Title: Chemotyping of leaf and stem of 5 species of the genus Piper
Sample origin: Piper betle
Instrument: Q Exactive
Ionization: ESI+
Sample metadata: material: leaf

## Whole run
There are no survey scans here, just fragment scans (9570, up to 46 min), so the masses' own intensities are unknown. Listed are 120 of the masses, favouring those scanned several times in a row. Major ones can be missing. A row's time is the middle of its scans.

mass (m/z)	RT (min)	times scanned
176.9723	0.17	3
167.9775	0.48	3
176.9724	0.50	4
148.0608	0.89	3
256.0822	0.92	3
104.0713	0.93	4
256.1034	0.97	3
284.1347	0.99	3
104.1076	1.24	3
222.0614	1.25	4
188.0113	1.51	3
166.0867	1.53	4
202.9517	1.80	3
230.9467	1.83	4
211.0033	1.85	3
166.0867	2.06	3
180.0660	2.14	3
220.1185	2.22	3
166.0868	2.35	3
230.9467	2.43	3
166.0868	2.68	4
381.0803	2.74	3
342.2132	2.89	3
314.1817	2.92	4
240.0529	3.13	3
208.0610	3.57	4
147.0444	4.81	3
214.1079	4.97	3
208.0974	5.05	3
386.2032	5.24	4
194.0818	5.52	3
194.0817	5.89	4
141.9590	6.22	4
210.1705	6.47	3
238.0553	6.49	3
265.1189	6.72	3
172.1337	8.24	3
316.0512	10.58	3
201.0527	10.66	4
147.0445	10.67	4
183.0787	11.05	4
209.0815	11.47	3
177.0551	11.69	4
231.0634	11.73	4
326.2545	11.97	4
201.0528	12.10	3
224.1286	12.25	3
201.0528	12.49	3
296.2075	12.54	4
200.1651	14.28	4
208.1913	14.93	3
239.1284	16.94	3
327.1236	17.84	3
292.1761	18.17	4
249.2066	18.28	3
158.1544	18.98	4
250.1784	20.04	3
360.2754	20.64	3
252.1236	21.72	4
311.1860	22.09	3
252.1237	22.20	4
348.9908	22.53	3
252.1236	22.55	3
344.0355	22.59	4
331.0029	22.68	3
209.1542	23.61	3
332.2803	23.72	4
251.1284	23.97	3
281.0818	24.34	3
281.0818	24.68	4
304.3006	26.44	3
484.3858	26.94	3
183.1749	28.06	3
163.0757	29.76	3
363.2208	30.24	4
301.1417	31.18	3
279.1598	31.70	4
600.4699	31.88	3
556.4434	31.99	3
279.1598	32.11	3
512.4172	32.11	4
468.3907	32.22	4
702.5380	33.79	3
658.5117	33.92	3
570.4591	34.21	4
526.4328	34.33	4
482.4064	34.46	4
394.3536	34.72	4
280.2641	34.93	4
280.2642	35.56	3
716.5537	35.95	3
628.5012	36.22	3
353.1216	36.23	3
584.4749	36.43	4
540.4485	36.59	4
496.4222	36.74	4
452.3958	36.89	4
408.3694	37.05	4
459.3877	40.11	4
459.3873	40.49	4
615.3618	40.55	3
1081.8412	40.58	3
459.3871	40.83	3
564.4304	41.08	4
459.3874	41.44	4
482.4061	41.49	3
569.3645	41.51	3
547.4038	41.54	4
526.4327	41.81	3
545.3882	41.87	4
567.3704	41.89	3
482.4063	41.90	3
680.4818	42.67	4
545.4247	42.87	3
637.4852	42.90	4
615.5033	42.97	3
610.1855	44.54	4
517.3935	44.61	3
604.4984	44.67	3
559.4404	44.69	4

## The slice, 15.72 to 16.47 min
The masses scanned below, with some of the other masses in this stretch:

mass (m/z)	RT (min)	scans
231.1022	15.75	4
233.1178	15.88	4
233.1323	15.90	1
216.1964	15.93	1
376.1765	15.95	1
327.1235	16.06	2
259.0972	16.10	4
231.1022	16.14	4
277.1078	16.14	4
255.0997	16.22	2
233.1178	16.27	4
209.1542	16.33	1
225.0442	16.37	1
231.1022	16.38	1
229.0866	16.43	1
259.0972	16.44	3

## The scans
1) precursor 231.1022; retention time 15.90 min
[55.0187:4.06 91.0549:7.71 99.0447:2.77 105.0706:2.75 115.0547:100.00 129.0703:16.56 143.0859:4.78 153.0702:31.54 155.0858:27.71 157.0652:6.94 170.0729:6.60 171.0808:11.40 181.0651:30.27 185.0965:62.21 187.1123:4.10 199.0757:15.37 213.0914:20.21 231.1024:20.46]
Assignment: Putatively Kawain (C14H14O3, [M+H]+): COC1=CC(=O)OC(C=Cc2ccccc2)C1.
Annotated peaks: m/z 55.0187 C3H3O+ | m/z 91.0549 C7H7+ benzyl/tropylium | m/z 99.0447 C5H7O2+ | m/z 115.0547 C9H7+ | m/z 129.0703 C10H9+ | m/z 143.0859 C11H11+ loss of C3H4O3 | m/z 153.0702 C12H9+ loss of C2H6O3 | m/z 155.0858 C12H11+ loss of C2H4O3 | m/z 157.0652 C11H9O+ loss of C3H6O2 | m/z 171.0808 C12H11O+ loss of C2H4O2 | m/z 181.0651 C13H9O+ | m/z 185.0965 C13H13O+ loss of CH2O2 | m/z 187.1123 C13H15O+ loss of CO2 | m/z 199.0757 C13H11O2+ loss of CH4O | m/z 213.0914 C14H13O2+ loss of H2O | m/z 231.1024 C14H15O3+ precursor

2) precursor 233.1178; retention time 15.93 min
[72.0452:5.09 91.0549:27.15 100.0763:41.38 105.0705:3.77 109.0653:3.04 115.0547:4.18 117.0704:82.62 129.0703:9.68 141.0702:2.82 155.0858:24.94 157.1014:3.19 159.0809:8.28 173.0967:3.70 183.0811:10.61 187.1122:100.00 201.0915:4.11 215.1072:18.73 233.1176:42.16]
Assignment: Putatively Dihydrokavain (C14H16O3, [M+H]+): COC1=CC(=O)OC(CCc2ccccc2)C1 Stereochemistry is not determined. Compound class: Kavalactones.
Annotated peaks: m/z 91.0549 C7H7+ benzyl/tropylium | m/z 105.0705 C8H9+ | m/z 109.0653 C7H9O+ | m/z 115.0547 C9H7+ | m/z 117.0704 C9H9+ | m/z 129.0703 C10H9+ | m/z 141.0702 C11H9+ loss of C3H8O3 | m/z 155.0858 C12H11+ loss of C2H6O3 | m/z 157.1014 C12H13+ loss of C2H4O3 | m/z 159.0809 C11H11O+ loss of C3H6O2 | m/z 173.0967 C12H13O+ loss of C2H4O2 | m/z 183.0811 C13H11O+ | m/z 187.1122 C13H15O+ loss of CH2O2 | m/z 201.0915 C13H13O2+ loss of CH4O | m/z 215.1072 C14H15O2+ loss of H2O | m/z 233.1176 C14H17O3+ precursor

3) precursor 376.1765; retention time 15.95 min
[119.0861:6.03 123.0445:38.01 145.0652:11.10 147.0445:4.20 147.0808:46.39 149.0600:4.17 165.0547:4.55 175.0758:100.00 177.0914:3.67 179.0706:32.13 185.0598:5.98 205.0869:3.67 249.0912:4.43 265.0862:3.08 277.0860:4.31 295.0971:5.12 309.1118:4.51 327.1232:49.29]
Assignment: The ion is C20H26NO6+.
Annotated peaks: m/z 119.0861 C9H11+ | m/z 123.0445 C7H7O2+ | m/z 145.0652 C10H9O+ | m/z 147.0445 C9H7O2+ | m/z 147.0808 C10H11O+ | m/z 149.0600 C9H9O2+ | m/z 165.0547 C9H9O3+ | m/z 175.0758 C11H11O2+ | m/z 179.0706 C10H11O3+ | m/z 185.0598 C12H9O2+ | m/z 249.0912 C17H13O2+ | m/z 277.0860 C18H13O3+ | m/z 295.0971 C18H15O4+ | m/z 309.1118 C19H17O4+ | m/z 327.1232 C19H19O5+

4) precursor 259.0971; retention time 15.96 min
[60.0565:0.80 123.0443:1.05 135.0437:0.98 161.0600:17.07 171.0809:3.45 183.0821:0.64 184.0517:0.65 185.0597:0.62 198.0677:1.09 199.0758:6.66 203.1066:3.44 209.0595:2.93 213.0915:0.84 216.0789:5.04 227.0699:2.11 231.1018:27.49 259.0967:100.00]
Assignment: Yangonin, C15H14O4, [M+H]+, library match (level 2). SMILES COc1ccc(C=Cc2cc(OC)cc(=O)o2)cc1. Compound class: Kavalactones.
Annotated peaks: m/z 123.0443 C7H7O2+ | m/z 135.0437 C8H7O2+ | m/z 161.0600 C10H9O2+ loss of C5H6O2 | m/z 171.0809 C12H11O+ loss of C3H4O3 | m/z 185.0597 C12H9O2+ loss of C3H6O2 | m/z 199.0758 C13H11O2+ loss of C2H4O2 | m/z 203.1066 C13H15O2+ loss of C2O2 | m/z 209.0595 C14H9O2+ | m/z 213.0915 C14H13O2+ loss of CH2O2 | m/z 216.0789 C13H12O3+• | m/z 227.0699 C14H11O3+ loss of CH4O | m/z 231.1018 C14H15O3+ loss of CO | m/z 259.0967 C15H15O4+ precursor

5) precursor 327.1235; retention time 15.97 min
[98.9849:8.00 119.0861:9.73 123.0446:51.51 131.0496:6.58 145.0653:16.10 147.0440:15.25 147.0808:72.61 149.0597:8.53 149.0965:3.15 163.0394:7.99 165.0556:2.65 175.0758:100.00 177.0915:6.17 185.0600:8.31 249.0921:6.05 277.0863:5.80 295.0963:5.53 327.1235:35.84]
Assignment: The ion is C19H19O5+.
Annotated peaks: m/z 119.0861 C9H11+ | m/z 123.0446 C7H7O2+ | m/z 131.0496 C9H7O+ | m/z 145.0653 C10H9O+ | m/z 147.0440 C9H7O2+ | m/z 147.0808 C10H11O+ | m/z 149.0597 C9H9O2+ | m/z 163.0394 C9H7O3+ | m/z 175.0758 C11H11O2+ | m/z 177.0915 C11H13O2+ | m/z 185.0600 C12H9O2+ | m/z 249.0921 C17H13O2+ loss of C2H6O3 | m/z 277.0863 C18H13O3+ | m/z 295.0963 C18H15O4+ loss of CH4O | m/z 327.1235 C19H19O5+ precursor

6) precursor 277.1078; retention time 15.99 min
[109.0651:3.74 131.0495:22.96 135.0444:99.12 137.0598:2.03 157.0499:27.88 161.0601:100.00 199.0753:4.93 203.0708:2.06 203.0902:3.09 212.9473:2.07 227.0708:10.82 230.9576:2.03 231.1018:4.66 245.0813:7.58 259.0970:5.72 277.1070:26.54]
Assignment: Neutral formula C15H16O5 ([M+H]+); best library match 7,8-dihydromethysticin, SMILES COC1=CC(=O)OC(CCc2ccc3c(c2)OCO3)C1. Isomers are not excluded. Class: Phenylpropanoids and polyketides > Kavalactones.
Annotated peaks: m/z 109.0651 C7H9O+ | m/z 131.0495 C9H7O+ | m/z 135.0444 C8H7O2+ methylenedioxybenzyl or methoxybenzoyl | m/z 137.0598 C8H9O2+ | m/z 161.0601 C10H9O2+ | m/z 199.0753 C13H11O2+ loss of C2H6O3 | m/z 203.0708 C12H11O3+ loss of C3H6O2 | m/z 227.0708 C14H11O3+ | m/z 231.1018 C14H15O3+ loss of CH2O2 | m/z 245.0813 C14H13O4+ loss of CH4O | m/z 259.0970 C15H15O4+ loss of H2O | m/z 277.1070 C15H17O5+ precursor

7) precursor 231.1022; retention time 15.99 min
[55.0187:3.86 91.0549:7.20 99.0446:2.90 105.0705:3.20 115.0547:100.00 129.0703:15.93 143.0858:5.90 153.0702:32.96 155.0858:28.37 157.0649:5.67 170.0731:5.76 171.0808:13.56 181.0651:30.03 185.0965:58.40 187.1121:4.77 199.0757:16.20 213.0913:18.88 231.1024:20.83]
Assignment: Kawain, C14H14O3, [M+H]+, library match (level 2). SMILES COC1=CC(=O)OC(C=Cc2ccccc2)C1.
Annotated peaks: m/z 55.0187 C3H3O+ | m/z 91.0549 C7H7+ benzyl/tropylium | m/z 99.0446 C5H7O2+ | m/z 115.0547 C9H7+ | m/z 129.0703 C10H9+ | m/z 143.0858 C11H11+ loss of C3H4O3 | m/z 153.0702 C12H9+ loss of C2H6O3 | m/z 155.0858 C12H11+ loss of C2H4O3 | m/z 157.0649 C11H9O+ loss of C3H6O2 | m/z 171.0808 C12H11O+ loss of C2H4O2 | m/z 181.0651 C13H9O+ | m/z 185.0965 C13H13O+ loss of CH2O2 | m/z 187.1121 C13H15O+ loss of CO2 | m/z 199.0757 C13H11O2+ loss of CH4O | m/z 213.0913 C14H13O2+ loss of H2O | m/z 231.1024 C14H15O3+ precursor

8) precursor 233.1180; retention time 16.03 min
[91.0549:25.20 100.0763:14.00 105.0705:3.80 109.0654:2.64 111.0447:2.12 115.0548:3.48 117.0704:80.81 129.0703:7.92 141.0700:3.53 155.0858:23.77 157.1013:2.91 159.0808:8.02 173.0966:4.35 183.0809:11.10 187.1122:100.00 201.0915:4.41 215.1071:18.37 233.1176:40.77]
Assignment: Level 2: Dihydrokavain | C14H16O3 | [M+H]+ | COC1=CC(=O)OC(CCc2ccccc2)C1.
Annotated peaks: m/z 91.0549 C7H7+ benzyl/tropylium | m/z 105.0705 C8H9+ | m/z 109.0654 C7H9O+ | m/z 111.0447 C6H7O2+ | m/z 115.0548 C9H7+ | m/z 117.0704 C9H9+ | m/z 129.0703 C10H9+ | m/z 141.0700 C11H9+ loss of C3H8O3 | m/z 155.0858 C12H11+ loss of C2H6O3 | m/z 157.1013 C12H13+ loss of C2H4O3 | m/z 159.0808 C11H11O+ loss of C3H6O2 | m/z 173.0966 C12H13O+ loss of C2H4O2 | m/z 183.0809 C13H11O+ | m/z 187.1122 C13H15O+ loss of CH2O2 | m/z 201.0915 C13H13O2+ loss of CH4O | m/z 215.1071 C14H15O2+ loss of H2O | m/z 233.1176 C14H17O3+ precursor

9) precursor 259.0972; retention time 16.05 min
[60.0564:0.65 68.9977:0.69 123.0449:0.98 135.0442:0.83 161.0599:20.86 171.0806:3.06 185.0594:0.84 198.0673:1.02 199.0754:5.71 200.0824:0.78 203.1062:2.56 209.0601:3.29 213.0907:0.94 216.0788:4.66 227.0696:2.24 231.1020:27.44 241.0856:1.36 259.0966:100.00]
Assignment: Level 2: Yangonin | C15H14O4 | [M+H]+ | c1cc(OC)ccc1C=Cc1cc(OC)cc(=O)o1 Stereochemistry is not determined. Compound class: Phenylpropanoids and polyketides > Kavalactones.
Annotated peaks: m/z 68.9977 C3HO2+ | m/z 123.0449 C7H7O2+ | m/z 135.0442 C8H7O2+ | m/z 161.0599 C10H9O2+ loss of C5H6O2 | m/z 171.0806 C12H11O+ loss of C3H4O3 | m/z 185.0594 C12H9O2+ loss of C3H6O2 | m/z 199.0754 C13H11O2+ loss of C2H4O2 | m/z 203.1062 C13H15O2+ loss of C2O2 | m/z 209.0601 C14H9O2+ | m/z 213.0907 C14H13O2+ loss of CH2O2 | m/z 216.0788 C13H12O3+• | m/z 231.1020 C14H15O3+ loss of CO | m/z 241.0856 C15H13O3+ loss of H2O | m/z 259.0966 C15H15O4+ precursor

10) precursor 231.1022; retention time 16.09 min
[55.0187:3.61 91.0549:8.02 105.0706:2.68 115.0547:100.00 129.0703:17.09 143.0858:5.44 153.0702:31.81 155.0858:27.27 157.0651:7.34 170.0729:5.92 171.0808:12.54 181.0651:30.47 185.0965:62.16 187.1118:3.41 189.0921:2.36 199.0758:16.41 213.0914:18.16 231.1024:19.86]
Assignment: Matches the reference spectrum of Kawain. Formula C14H14O3, ion [M+H]+, structure COC1=CC(=O)OC(C=Cc2ccccc2)C1.
Annotated peaks: m/z 55.0187 C3H3O+ | m/z 91.0549 C7H7+ benzyl/tropylium | m/z 115.0547 C9H7+ | m/z 129.0703 C10H9+ | m/z 143.0858 C11H11+ loss of C3H4O3 | m/z 153.0702 C12H9+ loss of C2H6O3 | m/z 155.0858 C12H11+ loss of C2H4O3 | m/z 157.0651 C11H9O+ loss of C3H6O2 | m/z 171.0808 C12H11O+ loss of C2H4O2 | m/z 181.0651 C13H9O+ | m/z 185.0965 C13H13O+ loss of CH2O2 | m/z 187.1118 C13H15O+ loss of CO2 | m/z 189.0921 C12H13O2+ loss of C2H2O | m/z 199.0758 C13H11O2+ loss of CH4O | m/z 213.0914 C14H13O2+ loss of H2O | m/z 231.1024 C14H15O3+ precursor

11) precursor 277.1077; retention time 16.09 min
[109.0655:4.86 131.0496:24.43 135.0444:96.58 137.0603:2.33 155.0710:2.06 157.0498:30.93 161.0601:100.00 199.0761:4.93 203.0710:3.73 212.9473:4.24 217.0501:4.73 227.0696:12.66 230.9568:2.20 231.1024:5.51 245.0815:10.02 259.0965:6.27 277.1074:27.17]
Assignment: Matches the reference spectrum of 7,8-dihydromethysticin. Formula C15H16O5, ion [M+H]+, structure O1COc2ccc(CCC3CC(OC)=CC(=O)O3)cc21. (Phenylpropanoids and polyketides / Kavalactones).
Annotated peaks: m/z 109.0655 C7H9O+ | m/z 131.0496 C9H7O+ | m/z 135.0444 C8H7O2+ methylenedioxybenzyl or methoxybenzoyl | m/z 137.0603 C8H9O2+ | m/z 155.0710 C8H11O3+ | m/z 161.0601 C10H9O2+ | m/z 199.0761 C13H11O2+ loss of C2H6O3 | m/z 203.0710 C12H11O3+ loss of C3H6O2 | m/z 217.0501 C12H9O4+ loss of C3H8O | m/z 231.1024 C14H15O3+ loss of CH2O2 | m/z 245.0815 C14H13O4+ loss of CH4O | m/z 259.0965 C15H15O4+ loss of H2O | m/z 277.1074 C15H17O5+ precursor

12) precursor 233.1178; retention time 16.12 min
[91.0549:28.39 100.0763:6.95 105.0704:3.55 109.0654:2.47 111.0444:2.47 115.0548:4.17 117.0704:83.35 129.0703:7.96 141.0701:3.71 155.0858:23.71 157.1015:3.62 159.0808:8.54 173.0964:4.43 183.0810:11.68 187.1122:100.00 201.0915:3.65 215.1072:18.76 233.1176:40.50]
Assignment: Dihydrokavain, C14H16O3, [M+H]+, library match (level 2). SMILES C(Cc1ccccc1)C1CC(OC)=CC(=O)O1.
Annotated peaks: m/z 91.0549 C7H7+ benzyl/tropylium | m/z 105.0704 C8H9+ | m/z 109.0654 C7H9O+ | m/z 111.0444 C6H7O2+ | m/z 115.0548 C9H7+ | m/z 117.0704 C9H9+ | m/z 129.0703 C10H9+ | m/z 141.0701 C11H9+ loss of C3H8O3 | m/z 155.0858 C12H11+ loss of C2H6O3 | m/z 157.1015 C12H13+ loss of C2H4O3 | m/z 159.0808 C11H11O+ loss of C3H6O2 | m/z 173.0964 C12H13O+ loss of C2H4O2 | m/z 183.0810 C13H11O+ | m/z 187.1122 C13H15O+ loss of CH2O2 | m/z 201.0915 C13H13O2+ loss of CH4O | m/z 215.1072 C14H15O2+ loss of H2O | m/z 233.1176 C14H17O3+ precursor

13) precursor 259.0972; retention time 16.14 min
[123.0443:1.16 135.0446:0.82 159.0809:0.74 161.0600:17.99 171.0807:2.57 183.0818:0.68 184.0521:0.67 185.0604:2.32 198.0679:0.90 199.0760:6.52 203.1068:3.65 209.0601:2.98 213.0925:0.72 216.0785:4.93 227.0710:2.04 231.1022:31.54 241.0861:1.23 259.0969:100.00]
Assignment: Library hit: Yangonin; C15H14O4; [M+H]+; c1cc(C=Cc2cc(OC)cc(=O)o2)ccc1OC. A positional isomer or stereoisomer could give the same spectrum.
Annotated peaks: m/z 123.0443 C7H7O2+ | m/z 135.0446 C8H7O2+ | m/z 159.0809 C11H11O+ | m/z 161.0600 C10H9O2+ loss of C5H6O2 | m/z 171.0807 C12H11O+ loss of C3H4O3 | m/z 183.0818 C13H11O+ loss of C2H4O3 | m/z 185.0604 C12H9O2+ loss of C3H6O2 | m/z 199.0760 C13H11O2+ loss of C2H4O2 | m/z 203.1068 C13H15O2+ loss of C2O2 | m/z 209.0601 C14H9O2+ | m/z 213.0925 C14H13O2+ loss of CH2O2 | m/z 216.0785 C13H12O3+• | m/z 227.0710 C14H11O3+ loss of CH4O | m/z 231.1022 C14H15O3+ loss of CO | m/z 241.0861 C15H13O3+ loss of H2O | m/z 259.0969 C15H15O4+ precursor

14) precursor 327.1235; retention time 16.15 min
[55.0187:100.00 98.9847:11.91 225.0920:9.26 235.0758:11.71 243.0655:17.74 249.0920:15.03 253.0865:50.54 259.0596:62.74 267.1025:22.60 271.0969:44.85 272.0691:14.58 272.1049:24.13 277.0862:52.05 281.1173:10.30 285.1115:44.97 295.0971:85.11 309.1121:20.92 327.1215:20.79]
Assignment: Likely formula C19H18O5 ([M+H]+, ion C19H19O5+).
Annotated peaks: m/z 55.0187 C3H3O+ | m/z 225.0920 C15H13O2+ | m/z 235.0758 C16H11O2+ loss of C3H8O3 | m/z 243.0655 C14H11O4+ loss of C5H8O | m/z 249.0920 C17H13O2+ loss of C2H6O3 | m/z 253.0865 C16H13O3+ loss of C3H6O2 | m/z 267.1025 C17H15O3+ loss of C2H4O2 | m/z 271.0969 C16H15O4+ loss of C3H4O | m/z 272.0691 C15H12O5+• | m/z 272.1049 C16H16O4+• | m/z 277.0862 C18H13O3+ | m/z 281.1173 C18H17O3+ loss of CH2O2 | m/z 295.0971 C18H15O4+ loss of CH4O | m/z 309.1121 C19H17O4+ loss of H2O | m/z 327.1215 C19H19O5+ precursor

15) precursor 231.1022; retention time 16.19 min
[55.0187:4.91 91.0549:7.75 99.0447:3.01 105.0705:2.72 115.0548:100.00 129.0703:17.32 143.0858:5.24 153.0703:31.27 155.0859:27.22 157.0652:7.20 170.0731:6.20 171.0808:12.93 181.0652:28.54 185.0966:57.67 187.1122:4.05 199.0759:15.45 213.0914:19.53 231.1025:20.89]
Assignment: Level 2: Kawain | C14H14O3 | [M+H]+ | COC1=CC(=O)OC(C=Cc2ccccc2)C1.
Annotated peaks: m/z 55.0187 C3H3O+ | m/z 91.0549 C7H7+ benzyl/tropylium | m/z 99.0447 C5H7O2+ | m/z 115.0548 C9H7+ | m/z 129.0703 C10H9+ | m/z 143.0858 C11H11+ loss of C3H4O3 | m/z 153.0703 C12H9+ loss of C2H6O3 | m/z 155.0859 C12H11+ loss of C2H4O3 | m/z 157.0652 C11H9O+ loss of C3H6O2 | m/z 171.0808 C12H11O+ loss of C2H4O2 | m/z 181.0652 C13H9O+ | m/z 185.0966 C13H13O+ loss of CH2O2 | m/z 187.1122 C13H15O+ loss of CO2 | m/z 199.0759 C13H11O2+ loss of CH4O | m/z 213.0914 C14H13O2+ loss of H2O | m/z 231.1025 C14H15O3+ precursor

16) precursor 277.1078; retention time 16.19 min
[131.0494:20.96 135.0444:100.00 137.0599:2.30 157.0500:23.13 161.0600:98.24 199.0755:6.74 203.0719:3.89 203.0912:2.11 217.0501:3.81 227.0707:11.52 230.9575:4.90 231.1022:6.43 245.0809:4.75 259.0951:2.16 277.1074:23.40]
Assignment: Putatively 7,8-dihydromethysticin (C15H16O5, [M+H]+): COC1=CC(=O)OC(CCc2ccc3c(c2)OCO3)C1.
Annotated peaks: m/z 131.0494 C9H7O+ | m/z 135.0444 C8H7O2+ methylenedioxybenzyl or methoxybenzoyl | m/z 137.0599 C8H9O2+ | m/z 161.0600 C10H9O2+ | m/z 199.0755 C13H11O2+ loss of C2H6O3 | m/z 217.0501 C12H9O4+ loss of C3H8O | m/z 227.0707 C14H11O3+ | m/z 231.1022 C14H15O3+ loss of CH2O2 | m/z 245.0809 C14H13O4+ loss of CH4O | m/z 277.1074 C15H17O5+ precursor

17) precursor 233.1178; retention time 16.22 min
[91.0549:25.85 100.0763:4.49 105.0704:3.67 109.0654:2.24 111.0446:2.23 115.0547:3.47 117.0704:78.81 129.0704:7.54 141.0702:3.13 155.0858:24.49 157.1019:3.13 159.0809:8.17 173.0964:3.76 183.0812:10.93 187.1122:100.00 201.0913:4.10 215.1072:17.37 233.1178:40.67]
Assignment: Putatively Dihydrokavain (C14H16O3, [M+H]+): COC1=CC(=O)OC(CCc2ccccc2)C1 No standard was run, so an isomer is possible.
Annotated peaks: m/z 91.0549 C7H7+ benzyl/tropylium | m/z 105.0704 C8H9+ | m/z 109.0654 C7H9O+ | m/z 111.0446 C6H7O2+ | m/z 115.0547 C9H7+ | m/z 117.0704 C9H9+ | m/z 129.0704 C10H9+ | m/z 141.0702 C11H9+ loss of C3H8O3 | m/z 155.0858 C12H11+ loss of C2H6O3 | m/z 157.1019 C12H13+ loss of C2H4O3 | m/z 159.0809 C11H11O+ loss of C3H6O2 | m/z 173.0964 C12H13O+ loss of C2H4O2 | m/z 183.0812 C13H11O+ | m/z 187.1122 C13H15O+ loss of CH2O2 | m/z 201.0913 C13H13O2+ loss of CH4O | m/z 215.1072 C14H15O2+ loss of H2O | m/z 233.1178 C14H17O3+ precursor

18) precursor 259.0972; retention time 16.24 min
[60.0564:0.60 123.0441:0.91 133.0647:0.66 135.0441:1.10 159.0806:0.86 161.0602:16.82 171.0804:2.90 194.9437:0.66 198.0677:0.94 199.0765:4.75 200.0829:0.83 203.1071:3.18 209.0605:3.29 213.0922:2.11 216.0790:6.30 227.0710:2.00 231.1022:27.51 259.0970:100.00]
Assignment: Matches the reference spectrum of Yangonin. Formula C15H14O4, ion [M+H]+, structure O=c1cc(OC)cc(C=Cc2ccc(OC)cc2)o1. Class: Phenylpropanoids and polyketides > Kavalactones.
Annotated peaks: m/z 123.0441 C7H7O2+ | m/z 133.0647 C9H9O+ | m/z 135.0441 C8H7O2+ | m/z 159.0806 C11H11O+ | m/z 161.0602 C10H9O2+ loss of C5H6O2 | m/z 171.0804 C12H11O+ loss of C3H4O3 | m/z 199.0765 C13H11O2+ loss of C2H4O2 | m/z 203.1071 C13H15O2+ loss of C2O2 | m/z 209.0605 C14H9O2+ | m/z 213.0922 C14H13O2+ loss of CH2O2 | m/z 216.0790 C13H12O3+• | m/z 227.0710 C14H11O3+ loss of CH4O | m/z 231.1022 C14H15O3+ loss of CO | m/z 259.0970 C15H15O4+ precursor

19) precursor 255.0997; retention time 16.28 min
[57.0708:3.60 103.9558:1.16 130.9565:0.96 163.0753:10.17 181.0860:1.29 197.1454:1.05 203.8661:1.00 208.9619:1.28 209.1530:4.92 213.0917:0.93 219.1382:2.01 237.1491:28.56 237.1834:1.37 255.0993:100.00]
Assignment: The ion is C14H16NaO3+. Another ion of the same compound would help confirm this.

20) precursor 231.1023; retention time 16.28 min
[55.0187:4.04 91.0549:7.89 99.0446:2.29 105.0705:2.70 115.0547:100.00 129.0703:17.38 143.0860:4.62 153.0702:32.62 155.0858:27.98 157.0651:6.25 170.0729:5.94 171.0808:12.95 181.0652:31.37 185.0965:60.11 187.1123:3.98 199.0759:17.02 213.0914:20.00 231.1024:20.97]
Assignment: [M+H]+ of Kawain (C14H14O3); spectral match. COC1=CC(=O)OC(C=Cc2ccccc2)C1.
Annotated peaks: m/z 55.0187 C3H3O+ | m/z 91.0549 C7H7+ benzyl/tropylium | m/z 99.0446 C5H7O2+ | m/z 115.0547 C9H7+ | m/z 129.0703 C10H9+ | m/z 143.0860 C11H11+ loss of C3H4O3 | m/z 153.0702 C12H9+ loss of C2H6O3 | m/z 155.0858 C12H11+ loss of C2H4O3 | m/z 157.0651 C11H9O+ loss of C3H6O2 | m/z 171.0808 C12H11O+ loss of C2H4O2 | m/z 181.0652 C13H9O+ | m/z 185.0965 C13H13O+ loss of CH2O2 | m/z 187.1123 C13H15O+ loss of CO2 | m/z 199.0759 C13H11O2+ loss of CH4O | m/z 213.0914 C14H13O2+ loss of H2O | m/z 231.1024 C14H15O3+ precursor

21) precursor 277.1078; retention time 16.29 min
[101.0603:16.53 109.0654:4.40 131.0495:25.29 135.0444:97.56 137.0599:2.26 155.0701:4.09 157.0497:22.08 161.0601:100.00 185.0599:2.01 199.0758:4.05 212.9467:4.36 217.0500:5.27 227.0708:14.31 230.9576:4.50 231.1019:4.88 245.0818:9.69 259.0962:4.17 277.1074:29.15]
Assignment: [M+H]+ of 7,8-dihydromethysticin (C15H16O5); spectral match. COC1=CC(=O)OC(CCc2ccc3c(c2)OCO3)C1. (Kavalactones).
Annotated peaks: m/z 109.0654 C7H9O+ | m/z 131.0495 C9H7O+ | m/z 135.0444 C8H7O2+ methylenedioxybenzyl or methoxybenzoyl | m/z 137.0599 C8H9O2+ | m/z 155.0701 C8H11O3+ | m/z 161.0601 C10H9O2+ | m/z 185.0599 C12H9O2+ loss of C3H8O3 | m/z 199.0758 C13H11O2+ loss of C2H6O3 | m/z 217.0500 C12H9O4+ loss of C3H8O | m/z 227.0708 C14H11O3+ | m/z 231.1019 C14H15O3+ loss of CH2O2 | m/z 245.0818 C14H13O4+ loss of CH4O | m/z 259.0962 C15H15O4+ loss of H2O | m/z 277.1074 C15H17O5+ precursor

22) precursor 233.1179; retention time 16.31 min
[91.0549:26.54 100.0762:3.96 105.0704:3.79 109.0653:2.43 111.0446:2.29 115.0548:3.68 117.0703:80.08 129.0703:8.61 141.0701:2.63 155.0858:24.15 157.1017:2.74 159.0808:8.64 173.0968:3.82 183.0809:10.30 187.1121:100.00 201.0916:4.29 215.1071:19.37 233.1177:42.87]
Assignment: Level 2: Dihydrokavain | C14H16O3 | [M+H]+ | COC1=CC(=O)OC(CCc2ccccc2)C1 No standard was run, so an isomer is possible.
Annotated peaks: m/z 91.0549 C7H7+ benzyl/tropylium | m/z 105.0704 C8H9+ | m/z 109.0653 C7H9O+ | m/z 111.0446 C6H7O2+ | m/z 115.0548 C9H7+ | m/z 117.0703 C9H9+ | m/z 129.0703 C10H9+ | m/z 141.0701 C11H9+ loss of C3H8O3 | m/z 155.0858 C12H11+ loss of C2H6O3 | m/z 157.1017 C12H13+ loss of C2H4O3 | m/z 159.0808 C11H11O+ loss of C3H6O2 | m/z 173.0968 C12H13O+ loss of C2H4O2 | m/z 183.0809 C13H11O+ | m/z 187.1121 C13H15O+ loss of CH2O2 | m/z 201.0916 C13H13O2+ loss of CH4O | m/z 215.1071 C14H15O2+ loss of H2O | m/z 233.1177 C14H17O3+ precursor

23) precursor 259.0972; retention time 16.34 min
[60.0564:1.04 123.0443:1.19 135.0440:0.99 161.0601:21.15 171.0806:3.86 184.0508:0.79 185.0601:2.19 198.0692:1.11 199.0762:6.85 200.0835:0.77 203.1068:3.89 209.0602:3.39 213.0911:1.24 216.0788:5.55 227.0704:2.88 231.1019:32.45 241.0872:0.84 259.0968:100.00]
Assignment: C15H14O4, seen as [M+H]+. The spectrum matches Yangonin, COc1ccc(C=Cc2cc(OC)cc(=O)o2)cc1 (MSI level 2). (Kavalactones).
Annotated peaks: m/z 123.0443 C7H7O2+ | m/z 135.0440 C8H7O2+ | m/z 161.0601 C10H9O2+ loss of C5H6O2 | m/z 171.0806 C12H11O+ loss of C3H4O3 | m/z 185.0601 C12H9O2+ loss of C3H6O2 | m/z 199.0762 C13H11O2+ loss of C2H4O2 | m/z 203.1068 C13H15O2+ loss of C2O2 | m/z 209.0602 C14H9O2+ | m/z 213.0911 C14H13O2+ loss of CH2O2 | m/z 216.0788 C13H12O3+• | m/z 227.0704 C14H11O3+ loss of CH4O | m/z 231.1019 C14H15O3+ loss of CO | m/z 241.0872 C15H13O3+ loss of H2O | m/z 259.0968 C15H15O4+ precursor

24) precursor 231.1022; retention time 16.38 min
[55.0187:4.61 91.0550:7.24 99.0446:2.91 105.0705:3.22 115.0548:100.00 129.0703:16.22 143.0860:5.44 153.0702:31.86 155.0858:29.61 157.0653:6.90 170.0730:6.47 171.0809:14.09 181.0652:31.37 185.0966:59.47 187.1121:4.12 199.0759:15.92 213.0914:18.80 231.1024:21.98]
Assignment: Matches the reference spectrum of Kawain. Formula C14H14O3, ion [M+H]+, structure COC1=CC(=O)OC(C=Cc2ccccc2)C1. Regioisomers cannot be ruled out by MS2.
Annotated peaks: m/z 55.0187 C3H3O+ | m/z 91.0550 C7H7+ benzyl/tropylium | m/z 99.0446 C5H7O2+ | m/z 115.0548 C9H7+ | m/z 129.0703 C10H9+ | m/z 143.0860 C11H11+ loss of C3H4O3 | m/z 153.0702 C12H9+ loss of C2H6O3 | m/z 155.0858 C12H11+ loss of C2H4O3 | m/z 157.0653 C11H9O+ loss of C3H6O2 | m/z 171.0809 C12H11O+ loss of C2H4O2 | m/z 181.0652 C13H9O+ | m/z 185.0966 C13H13O+ loss of CH2O2 | m/z 187.1121 C13H15O+ loss of CO2 | m/z 199.0759 C13H11O2+ loss of CH4O | m/z 213.0914 C14H13O2+ loss of H2O | m/z 231.1024 C14H15O3+ precursor

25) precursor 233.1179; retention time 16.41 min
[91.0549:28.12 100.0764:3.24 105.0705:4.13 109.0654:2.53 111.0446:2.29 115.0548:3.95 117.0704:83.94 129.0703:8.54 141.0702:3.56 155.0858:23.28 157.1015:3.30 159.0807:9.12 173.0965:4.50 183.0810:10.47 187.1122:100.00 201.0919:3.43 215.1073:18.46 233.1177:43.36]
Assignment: Neutral formula C14H16O3 ([M+H]+); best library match Dihydrokavain, SMILES COC1=CC(=O)OC(CCc2ccccc2)C1. Isomers are not excluded. Belongs to Phenylpropanoids and polyketides / Kavalactones.
Annotated peaks: m/z 91.0549 C7H7+ benzyl/tropylium | m/z 105.0705 C8H9+ | m/z 109.0654 C7H9O+ | m/z 111.0446 C6H7O2+ | m/z 115.0548 C9H7+ | m/z 117.0704 C9H9+ | m/z 129.0703 C10H9+ | m/z 141.0702 C11H9+ loss of C3H8O3 | m/z 155.0858 C12H11+ loss of C2H6O3 | m/z 157.1015 C12H13+ loss of C2H4O3 | m/z 159.0807 C11H11O+ loss of C3H6O2 | m/z 173.0965 C12H13O+ loss of C2H4O2 | m/z 183.0810 C13H11O+ | m/z 187.1122 C13H15O+ loss of CH2O2 | m/z 201.0919 C13H13O2+ loss of CH4O | m/z 215.1073 C14H15O2+ loss of H2O | m/z 233.1177 C14H17O3+ precursor

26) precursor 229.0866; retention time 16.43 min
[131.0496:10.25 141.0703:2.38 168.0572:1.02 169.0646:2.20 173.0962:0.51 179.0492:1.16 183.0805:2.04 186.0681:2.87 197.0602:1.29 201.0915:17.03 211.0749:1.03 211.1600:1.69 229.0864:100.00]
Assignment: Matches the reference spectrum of Desmethoxyyangonin. Formula C14H12O3, ion [M+H]+, structure COc1cc(C=Cc2ccccc2)oc(=O)c1.
Annotated peaks: m/z 131.0496 C9H7O+ loss of C5H6O2 | m/z 141.0703 C11H9+ loss of C3H4O3 | m/z 169.0646 C12H9O+ loss of C2H4O2 | m/z 173.0962 C12H13O+ loss of C2O2 | m/z 179.0492 C13H7O+ | m/z 183.0805 C13H11O+ loss of CH2O2 | m/z 186.0681 C12H10O2+• | m/z 197.0602 C13H9O2+ loss of CH4O | m/z 201.0915 C13H13O2+ loss of CO | m/z 211.0749 C14H11O2+ loss of H2O | m/z 229.0864 C14H13O3+ precursor

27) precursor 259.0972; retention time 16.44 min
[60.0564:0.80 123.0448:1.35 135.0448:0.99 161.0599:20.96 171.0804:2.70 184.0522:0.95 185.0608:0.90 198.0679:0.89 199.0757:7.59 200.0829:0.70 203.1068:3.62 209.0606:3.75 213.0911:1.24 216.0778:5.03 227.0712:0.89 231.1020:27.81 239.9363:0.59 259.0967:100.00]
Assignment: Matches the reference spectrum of Yangonin. Formula C15H14O4, ion [M+H]+, structure COc1ccc(C=Cc2cc(OC)cc(=O)o2)cc1.
Annotated peaks: m/z 123.0448 C7H7O2+ | m/z 135.0448 C8H7O2+ | m/z 161.0599 C10H9O2+ loss of C5H6O2 | m/z 171.0804 C12H11O+ loss of C3H4O3 | m/z 185.0608 C12H9O2+ loss of C3H6O2 | m/z 199.0757 C13H11O2+ loss of C2H4O2 | m/z 203.1068 C13H15O2+ loss of C2O2 | m/z 209.0606 C14H9O2+ | m/z 213.0911 C14H13O2+ loss of CH2O2 | m/z 216.0778 C13H12O3+• | m/z 227.0712 C14H11O3+ loss of CH4O | m/z 231.1020 C14H15O3+ loss of CO | m/z 259.0967 C15H15O4+ precursor

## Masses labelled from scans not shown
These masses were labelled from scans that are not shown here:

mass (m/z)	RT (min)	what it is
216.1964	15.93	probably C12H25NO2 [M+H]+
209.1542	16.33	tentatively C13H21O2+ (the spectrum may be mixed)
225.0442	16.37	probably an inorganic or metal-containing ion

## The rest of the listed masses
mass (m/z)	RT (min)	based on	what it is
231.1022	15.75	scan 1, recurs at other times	putatively Kawain, C14H14O3 [M+H]+ (perhaps background, or a peak's tail)
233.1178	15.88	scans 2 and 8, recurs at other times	putatively Dihydrokavain, C14H16O3 [M+H]+ (perhaps background, or a peak's tail)
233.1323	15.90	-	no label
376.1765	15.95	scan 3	C20H26NO6+
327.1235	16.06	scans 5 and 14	probably C19H18O5 [M+H]+
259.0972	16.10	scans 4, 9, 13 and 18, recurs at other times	putatively Yangonin, C15H14O4 [M+H]+ (perhaps background, or a peak's tail)
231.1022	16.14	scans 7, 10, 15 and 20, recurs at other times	putatively Kawain, C14H14O3 [M+H]+ (perhaps background, or a peak's tail)
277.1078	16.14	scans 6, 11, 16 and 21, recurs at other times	putatively 7,8-dihydromethysticin, C15H16O5 [M+H]+ (perhaps background, or a peak's tail)
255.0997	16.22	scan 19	probably C14H16NaO3+
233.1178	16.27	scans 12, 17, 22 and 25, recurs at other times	putatively Dihydrokavain, C14H16O3 [M+H]+ (perhaps background, or a peak's tail)
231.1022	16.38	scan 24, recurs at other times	putatively Kawain, C14H14O3 [M+H]+ (perhaps background, or a peak's tail)
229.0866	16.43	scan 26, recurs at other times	putatively Desmethoxyyangonin, C14H12O3 [M+H]+ (perhaps background, or a peak's tail)
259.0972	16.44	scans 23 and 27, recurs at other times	putatively Yangonin, C15H14O4 [M+H]+ (perhaps background, or a peak's tail)